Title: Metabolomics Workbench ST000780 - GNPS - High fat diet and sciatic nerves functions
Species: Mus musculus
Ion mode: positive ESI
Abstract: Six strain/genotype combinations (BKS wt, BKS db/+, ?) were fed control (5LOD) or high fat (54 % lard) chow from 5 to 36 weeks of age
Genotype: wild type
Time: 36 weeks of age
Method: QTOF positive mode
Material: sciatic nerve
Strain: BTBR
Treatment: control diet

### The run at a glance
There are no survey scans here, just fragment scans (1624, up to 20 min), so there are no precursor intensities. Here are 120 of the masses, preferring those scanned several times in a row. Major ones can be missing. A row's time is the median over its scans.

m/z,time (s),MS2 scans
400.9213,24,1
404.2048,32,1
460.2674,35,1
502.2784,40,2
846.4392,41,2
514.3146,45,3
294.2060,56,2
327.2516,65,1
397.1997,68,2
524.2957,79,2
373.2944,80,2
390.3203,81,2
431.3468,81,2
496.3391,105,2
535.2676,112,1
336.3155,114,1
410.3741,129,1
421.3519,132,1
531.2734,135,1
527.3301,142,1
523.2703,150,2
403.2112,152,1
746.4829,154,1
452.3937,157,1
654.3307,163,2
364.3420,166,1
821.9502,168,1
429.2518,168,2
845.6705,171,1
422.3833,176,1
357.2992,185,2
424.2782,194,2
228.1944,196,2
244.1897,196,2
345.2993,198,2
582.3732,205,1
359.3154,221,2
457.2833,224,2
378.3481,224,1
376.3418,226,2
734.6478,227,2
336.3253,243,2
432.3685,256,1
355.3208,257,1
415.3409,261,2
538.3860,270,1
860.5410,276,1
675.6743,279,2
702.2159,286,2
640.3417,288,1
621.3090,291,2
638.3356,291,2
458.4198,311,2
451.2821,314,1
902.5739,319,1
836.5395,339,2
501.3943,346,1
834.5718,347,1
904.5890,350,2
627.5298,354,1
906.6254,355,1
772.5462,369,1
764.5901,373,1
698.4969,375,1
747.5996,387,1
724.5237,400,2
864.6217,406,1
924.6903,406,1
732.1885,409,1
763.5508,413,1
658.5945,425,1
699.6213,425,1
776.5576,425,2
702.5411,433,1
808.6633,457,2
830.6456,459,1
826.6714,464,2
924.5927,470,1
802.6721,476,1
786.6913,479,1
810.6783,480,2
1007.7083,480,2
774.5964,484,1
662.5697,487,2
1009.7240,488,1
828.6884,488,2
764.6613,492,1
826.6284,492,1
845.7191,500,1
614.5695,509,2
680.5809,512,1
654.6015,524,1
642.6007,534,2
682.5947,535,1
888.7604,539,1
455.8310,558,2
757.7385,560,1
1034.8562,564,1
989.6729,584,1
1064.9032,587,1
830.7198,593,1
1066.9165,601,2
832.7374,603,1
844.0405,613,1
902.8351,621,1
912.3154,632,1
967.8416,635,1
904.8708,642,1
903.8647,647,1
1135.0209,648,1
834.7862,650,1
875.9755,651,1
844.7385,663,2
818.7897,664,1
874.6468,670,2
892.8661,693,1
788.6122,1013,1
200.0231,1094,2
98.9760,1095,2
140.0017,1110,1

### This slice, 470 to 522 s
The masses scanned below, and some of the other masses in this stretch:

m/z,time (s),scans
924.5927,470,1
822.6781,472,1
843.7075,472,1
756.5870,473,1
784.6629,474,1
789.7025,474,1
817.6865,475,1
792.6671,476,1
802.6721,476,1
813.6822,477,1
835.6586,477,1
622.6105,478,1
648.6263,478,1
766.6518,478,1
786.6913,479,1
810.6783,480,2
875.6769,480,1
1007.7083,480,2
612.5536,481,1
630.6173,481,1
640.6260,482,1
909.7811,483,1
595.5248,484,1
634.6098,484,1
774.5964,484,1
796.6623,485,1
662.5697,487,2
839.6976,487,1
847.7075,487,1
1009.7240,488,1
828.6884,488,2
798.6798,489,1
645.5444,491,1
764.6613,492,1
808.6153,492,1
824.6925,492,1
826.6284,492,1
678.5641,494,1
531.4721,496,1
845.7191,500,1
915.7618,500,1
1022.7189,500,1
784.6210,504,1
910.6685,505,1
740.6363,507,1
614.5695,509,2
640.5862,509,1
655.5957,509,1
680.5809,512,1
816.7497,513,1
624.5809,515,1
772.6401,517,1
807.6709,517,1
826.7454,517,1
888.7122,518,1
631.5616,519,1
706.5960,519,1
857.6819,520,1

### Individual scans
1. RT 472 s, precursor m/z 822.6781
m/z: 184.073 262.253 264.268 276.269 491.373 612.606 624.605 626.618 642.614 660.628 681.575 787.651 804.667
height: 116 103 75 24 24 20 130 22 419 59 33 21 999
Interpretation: Ion C49H92NO8+, likely [M+H]+ of C49H91NO8; structure open. Likely class: Sphingolipids.
Peak assignments: 262.253: C18H32N+ | 264.268: C18H34N+ | 660.628: C43H82NO3+ | 804.667: C49H90NO7+ (H2O lost)

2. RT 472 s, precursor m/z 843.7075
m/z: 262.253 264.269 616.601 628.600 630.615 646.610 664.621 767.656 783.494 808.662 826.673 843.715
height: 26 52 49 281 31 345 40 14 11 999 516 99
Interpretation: Likely the lipid HexCer 42:2;O3 (C48H91NO9, [M+NH4]+). This scan alone may not settle the call.
Peak assignments: 264.269: C18H34N+ | 616.601: C41H78NO2+ | 646.610: C42H80NO3+ | 664.621: C42H82NO4+ | 808.662: C48H90NO8+ (H2O + NH3 lost) | 826.673: C48H92NO9+ (NH3 lost)

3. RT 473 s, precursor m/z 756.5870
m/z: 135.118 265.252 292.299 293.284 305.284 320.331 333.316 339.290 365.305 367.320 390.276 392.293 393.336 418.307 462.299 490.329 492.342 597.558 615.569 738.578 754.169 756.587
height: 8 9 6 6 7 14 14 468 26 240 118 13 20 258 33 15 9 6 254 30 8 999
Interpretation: Ion C43H83NO7P+, likely [M+H]+ of C43H82NO7P; structure open. Likely class: Glycerophospholipids.
Peak assignments: 339.290: C21H39O3+ | 365.305: C23H41O3+ | 367.320: C23H43O3+ | 390.276: C20H41NO4P+ | 393.336: C25H45O3+ | 418.307: C22H45NO4P+ | 462.299: C23H45NO6P+ | 615.569: C41H75O3+ | 738.578: C43H81NO6P+ (H2O lost) | 756.587: C43H83NO7P+ (precursor)

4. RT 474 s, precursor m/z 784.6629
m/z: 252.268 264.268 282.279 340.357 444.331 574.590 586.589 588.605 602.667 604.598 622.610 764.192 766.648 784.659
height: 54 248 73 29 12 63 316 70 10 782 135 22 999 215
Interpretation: The ion is C46H90NO8+. Likely class: Sphingolipids.
Peak assignments: 252.268: C17H34N+ | 264.268: C18H34N+ | 282.279: C18H36NO+ | 574.590: C39H76NO+ | 586.589: C40H76NO+ | 588.605: C40H78NO+ | 604.598: C44H76+• | 622.610: C40H80NO3+ | 784.659: C46H90NO8+ (precursor)

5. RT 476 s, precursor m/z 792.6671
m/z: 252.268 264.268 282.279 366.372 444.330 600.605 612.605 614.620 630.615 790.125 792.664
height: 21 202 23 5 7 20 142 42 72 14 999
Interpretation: Precursor loses C6H10O5 to 630.615, C6H12O6 to 612.605.

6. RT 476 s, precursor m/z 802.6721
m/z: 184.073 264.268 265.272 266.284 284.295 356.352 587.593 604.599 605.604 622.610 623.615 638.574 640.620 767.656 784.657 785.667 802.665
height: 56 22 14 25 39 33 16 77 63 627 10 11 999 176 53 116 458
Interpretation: Likely the lipid HexCer 40:0;O3 (C46H91NO9, [M+H]+).
Peak assignments: 605.604: C44H77+ | 622.610: C40H80NO3+ | 640.620: C40H82NO4+

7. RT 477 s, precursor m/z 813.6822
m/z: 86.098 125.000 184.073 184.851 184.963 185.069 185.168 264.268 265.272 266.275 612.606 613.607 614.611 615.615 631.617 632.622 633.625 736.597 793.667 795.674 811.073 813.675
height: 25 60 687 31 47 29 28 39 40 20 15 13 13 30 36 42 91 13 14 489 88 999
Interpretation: Fragments are those of a sphingomyelin. Mass fits SM 42:2;O2, C47H93N2O6P, as [M+H]+. Only the total of carbons and double bonds is known.
Peak assignments: 125.000: C2H6O4P+ | 184.073: C5H15NO4P+ | 185.069: C4H14N2O4P+ | 264.268: C18H34N+ | 795.674: C47H92N2O5P+ (H2O lost)

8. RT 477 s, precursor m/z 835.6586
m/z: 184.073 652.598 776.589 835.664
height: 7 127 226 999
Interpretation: Elutes with scan 7, and the two masses fit one molecule, C47H93N2O6P, as [M+H]+ there and [M+Na]+ here. Likely the lipid SM 42:2;O2 (C47H93N2O6P, [M+Na]+). This scan alone may not settle the call.
Peak assignments: 776.589: C44H84NNaO6P+ (C3H9N lost) | 835.664: C47H93N2NaO6P+ (precursor)

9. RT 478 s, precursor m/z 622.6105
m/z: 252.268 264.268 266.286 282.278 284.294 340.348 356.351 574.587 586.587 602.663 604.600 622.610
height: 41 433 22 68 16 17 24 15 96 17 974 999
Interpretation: ceramide; Cer 18:1;O2/22:0; C40H79NO3; [M+H]+.
Peak assignments: 252.268: C17H34N+ | 264.268: C18H34N+ | 282.278: C18H36NO+ | 604.600: C40H78NO2+ (H2O lost) | 622.610: C40H80NO3+ (precursor)

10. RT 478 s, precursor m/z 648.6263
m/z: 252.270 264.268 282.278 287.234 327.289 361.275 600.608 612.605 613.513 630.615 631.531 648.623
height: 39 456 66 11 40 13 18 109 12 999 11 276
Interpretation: Cer 18:1;O2/24:1, C42H81NO3, [M+H]+; ceramide by its class-specific fragments.
Peak assignments: 264.268: C18H34N+ | 282.278: C18H36NO+ | 327.289: C20H39O3+ | 612.605: C42H78NO+ (2 H2O lost) | 630.615: C42H80NO2+ (H2O lost) | 648.623: C42H82NO3+ (precursor)

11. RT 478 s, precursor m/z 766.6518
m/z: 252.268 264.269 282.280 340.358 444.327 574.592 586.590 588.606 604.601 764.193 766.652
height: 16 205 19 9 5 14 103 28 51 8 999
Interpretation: The ion is C46H88NO7+.
Peak assignments: 252.268: C17H34N+ | 264.269: C18H34N+ | 282.280: C18H36NO+ | 340.358: C22H46NO+ | 574.592: C39H76NO+ | 586.590: C40H76NO+ | 588.606: C40H78NO+ | 604.601: C40H78NO2+ | 766.652: C46H88NO7+ (precursor)

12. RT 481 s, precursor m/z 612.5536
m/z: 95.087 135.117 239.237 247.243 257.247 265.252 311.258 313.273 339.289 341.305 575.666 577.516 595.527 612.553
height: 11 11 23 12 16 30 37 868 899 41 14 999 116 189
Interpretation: DG 16:0_18:1, C37H70O5, [M+NH4]+; diacylglycerol by its class-specific fragments.
Peak assignments: 313.273: C19H37O3+ | 339.289: C21H39O3+ | 341.305: C21H41O3+ | 577.516: C37H69O4+ (H2O + NH3 lost) | 595.527: C37H71O5+ (NH3 lost) | 612.553: C37H74NO5+ (precursor)

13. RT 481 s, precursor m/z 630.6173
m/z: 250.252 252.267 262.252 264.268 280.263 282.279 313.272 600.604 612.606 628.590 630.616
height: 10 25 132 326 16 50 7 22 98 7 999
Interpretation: Appears at about the same time as scan 10, and the two masses fit one molecule, C42H81NO3, as [M+H]+ there and [M+H-H2O]+ here. That would make the ion C42H80NO2+.
Peak assignments: 262.252: C18H32N+ | 264.268: C18H34N+ | 280.263: C18H34NO+ | 282.279: C18H36NO+ | 612.606: C42H78NO+ (H2O lost) | 630.616: C42H80NO2+ (precursor)

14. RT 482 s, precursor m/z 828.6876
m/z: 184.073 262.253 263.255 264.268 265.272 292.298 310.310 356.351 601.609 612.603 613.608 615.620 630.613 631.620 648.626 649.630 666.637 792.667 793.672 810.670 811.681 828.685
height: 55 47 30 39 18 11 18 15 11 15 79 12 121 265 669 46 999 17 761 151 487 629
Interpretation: Precursor loses C6H10O5 to 666.637, C6H12O6 to 648.626.

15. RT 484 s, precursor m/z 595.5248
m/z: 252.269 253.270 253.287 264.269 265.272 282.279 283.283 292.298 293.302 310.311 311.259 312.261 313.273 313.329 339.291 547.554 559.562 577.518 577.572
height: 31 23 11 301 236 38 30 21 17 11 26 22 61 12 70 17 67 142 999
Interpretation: Appears at about the same time as scan 12, and the two masses fit one molecule, C37H70O5, as [M+NH4]+ there and [M+H]+ here. So this ion is probably C37H71O5+.

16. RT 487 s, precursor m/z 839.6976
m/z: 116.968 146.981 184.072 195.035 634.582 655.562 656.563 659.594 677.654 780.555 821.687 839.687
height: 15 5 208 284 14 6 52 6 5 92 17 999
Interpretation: Fragments are those of a sphingomyelin. Mass fits SM 44:3;O2, C49H95N2O6P, as [M+H]+.
Peak assignments: 184.072: C5H15NO4P+ | 821.687: C49H94N2O5P+ (H2O lost)

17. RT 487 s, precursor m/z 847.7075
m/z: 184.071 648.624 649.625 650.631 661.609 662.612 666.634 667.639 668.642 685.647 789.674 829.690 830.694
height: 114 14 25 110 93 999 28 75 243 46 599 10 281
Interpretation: Best ion formula, uncertain: C48H96NO10+. The selected precursor is its M+1 isotope peak.

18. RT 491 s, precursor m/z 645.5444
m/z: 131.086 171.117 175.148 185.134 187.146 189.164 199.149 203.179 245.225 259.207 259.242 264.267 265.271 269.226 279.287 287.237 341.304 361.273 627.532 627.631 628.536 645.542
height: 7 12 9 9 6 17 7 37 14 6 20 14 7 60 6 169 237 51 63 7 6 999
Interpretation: The ion is C41H73O5+. Likely class: Glycerolipids.
Peak assignments: 171.117: C13H15+ | 189.164: C14H21+ | 203.179: C15H23+ | 245.225: C18H29+ | 259.242: C19H31+ | 269.226: C20H29+ | 287.237: C20H31O+ | 341.304: C21H41O3+ | 361.273: C23H37O3+ | 627.532: C41H71O4+ (H2O lost) | 645.542: C41H73O5+ (precursor)

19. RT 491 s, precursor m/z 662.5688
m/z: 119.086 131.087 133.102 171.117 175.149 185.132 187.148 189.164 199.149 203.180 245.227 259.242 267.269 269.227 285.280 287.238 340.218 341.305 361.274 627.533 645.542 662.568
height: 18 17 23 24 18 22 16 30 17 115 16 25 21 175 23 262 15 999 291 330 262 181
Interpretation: The fragments point to diacylglycerol: DG 18:0_20:4, C41H72O5, [M+NH4]+.
Peak assignments: 203.180: C15H23+ | 269.227: C20H29+ | 287.238: C20H31O+ | 341.305: C21H41O3+ | 361.274: C23H37O3+ | 627.533: C41H71O4+ (H2O + NH3 lost) | 645.542: C41H73O5+ (NH3 lost) | 662.568: C41H76NO5+ (precursor)

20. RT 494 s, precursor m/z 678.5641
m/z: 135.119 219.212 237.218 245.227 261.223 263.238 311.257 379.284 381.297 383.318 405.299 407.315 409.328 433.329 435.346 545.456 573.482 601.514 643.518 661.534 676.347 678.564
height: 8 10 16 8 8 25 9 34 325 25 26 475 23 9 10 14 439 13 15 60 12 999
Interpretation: Level 3: TG 38:3 | C41H72O6 | [M+NH4]+.
Peak assignments: 263.238: C18H31O+ | 379.284: C23H39O4+ | 383.318: C23H43O4+ | 405.299: C25H41O4+ | 407.315: C25H43O4+ | 678.564: C41H76NO6+ (precursor)

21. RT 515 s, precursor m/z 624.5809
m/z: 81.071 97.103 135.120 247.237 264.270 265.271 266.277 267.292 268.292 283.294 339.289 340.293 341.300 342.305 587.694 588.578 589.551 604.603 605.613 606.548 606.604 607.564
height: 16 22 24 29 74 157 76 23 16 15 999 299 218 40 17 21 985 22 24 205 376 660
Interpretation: Best ion formula, uncertain: C39H76NO4+. The selected precursor is its M+2 isotope peak.

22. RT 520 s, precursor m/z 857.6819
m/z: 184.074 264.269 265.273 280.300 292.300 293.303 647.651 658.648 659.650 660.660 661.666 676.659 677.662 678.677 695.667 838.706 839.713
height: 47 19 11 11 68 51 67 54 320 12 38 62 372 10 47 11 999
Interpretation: Best ion formula, uncertain: C49H95NO8P+. The selected precursor is its M+1 isotope peak.

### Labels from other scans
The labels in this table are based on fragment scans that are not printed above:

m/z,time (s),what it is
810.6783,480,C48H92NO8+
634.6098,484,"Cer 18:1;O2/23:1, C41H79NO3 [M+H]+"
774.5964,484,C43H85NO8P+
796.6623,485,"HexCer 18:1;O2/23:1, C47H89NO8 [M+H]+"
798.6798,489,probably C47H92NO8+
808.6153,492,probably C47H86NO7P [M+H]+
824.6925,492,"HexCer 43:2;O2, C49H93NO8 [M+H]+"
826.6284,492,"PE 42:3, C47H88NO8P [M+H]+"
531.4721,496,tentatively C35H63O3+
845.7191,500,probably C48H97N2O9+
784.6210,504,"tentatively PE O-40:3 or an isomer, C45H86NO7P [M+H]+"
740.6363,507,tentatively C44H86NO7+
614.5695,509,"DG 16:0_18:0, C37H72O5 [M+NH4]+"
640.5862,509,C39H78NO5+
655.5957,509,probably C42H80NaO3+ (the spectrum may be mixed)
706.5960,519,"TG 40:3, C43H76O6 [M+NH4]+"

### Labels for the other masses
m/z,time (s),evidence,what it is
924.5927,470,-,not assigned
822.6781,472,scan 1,probably C49H91NO8 [M+H]+
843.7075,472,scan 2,"likely HexCer 42:2;O3, C48H91NO9 [M+NH4]+"
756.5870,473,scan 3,probably C43H82NO7P [M+H]+
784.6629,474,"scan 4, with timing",probably [M+H-H2O]+ of the molecule that gives 802.6721 (likely HexCer 40:0;O3)
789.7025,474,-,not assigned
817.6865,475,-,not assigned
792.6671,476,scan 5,not assigned
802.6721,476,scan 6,"likely HexCer 40:0;O3, C46H91NO9 [M+H]+"
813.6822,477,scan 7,"SM 42:2;O2, C47H93N2O6P [M+H]+"
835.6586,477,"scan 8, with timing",probably [M+Na]+ of the molecule that gives 813.6822 (SM 42:2;O2)
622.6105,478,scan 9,"Cer 18:1;O2/22:0, C40H79NO3 [M+H]+"
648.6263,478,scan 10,"Cer 18:1;O2/24:1, C42H81NO3 [M+H]+"
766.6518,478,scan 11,C46H88NO7+
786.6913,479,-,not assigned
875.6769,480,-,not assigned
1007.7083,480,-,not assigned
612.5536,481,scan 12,"DG 16:0_18:1, C37H70O5 [M+NH4]+"
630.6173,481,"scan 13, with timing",probably [M+H-H2O]+ of the molecule that gives 648.6263 (Cer 18:1;O2/24:1)
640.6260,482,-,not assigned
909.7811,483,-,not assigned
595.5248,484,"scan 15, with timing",probably [M+H]+ of the molecule that gives 612.5536 (DG 16:0_18:1)
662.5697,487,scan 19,"DG 18:0_20:4, C41H72O5 [M+NH4]+"
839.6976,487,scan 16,"SM 44:3;O2, C49H95N2O6P [M+H]+"
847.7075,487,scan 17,perhaps an isotope peak of C48H96NO10+
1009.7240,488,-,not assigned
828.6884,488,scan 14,not assigned
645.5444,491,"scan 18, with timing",probably [M+H]+ of the molecule that gives 662.5697 (DG 18:0_20:4)
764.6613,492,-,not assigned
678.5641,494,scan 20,"TG 38:3, C41H72O6 [M+NH4]+"
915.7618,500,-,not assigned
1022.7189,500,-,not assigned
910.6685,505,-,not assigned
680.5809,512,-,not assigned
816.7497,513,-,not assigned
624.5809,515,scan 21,perhaps an isotope peak of C39H76NO4+
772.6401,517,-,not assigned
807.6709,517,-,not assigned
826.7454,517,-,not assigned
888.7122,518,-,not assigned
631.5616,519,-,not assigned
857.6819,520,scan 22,perhaps an isotope peak of C49H95NO8P+

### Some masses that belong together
- At 476 s, 2 masses probably come from one molecule, likely HexCer 40:0;O3 (C46H91NO9): 802.6721 [M+H]+ and 784.6629 [M+H-H2O]+.
- At 477 s, 2 masses probably come from one molecule, SM 42:2;O2 (C47H93N2O6P): 813.6822 [M+H]+ and 835.6586 [M+Na]+.
- At 478 s, 2 masses probably come from one molecule, Cer 18:1;O2/24:1 (C42H81NO3): 648.6263 [M+H]+ and 630.6173 [M+H-H2O]+.
- At 481 s, 2 masses probably come from one molecule, DG 16:0_18:1 (C37H70O5): 612.5536 [M+NH4]+ and 595.5248 [M+H]+.
- At 487 s, 2 masses probably come from one molecule, DG 18:0_20:4 (C41H72O5): 662.5697 [M+NH4]+ and 645.5444 [M+H]+.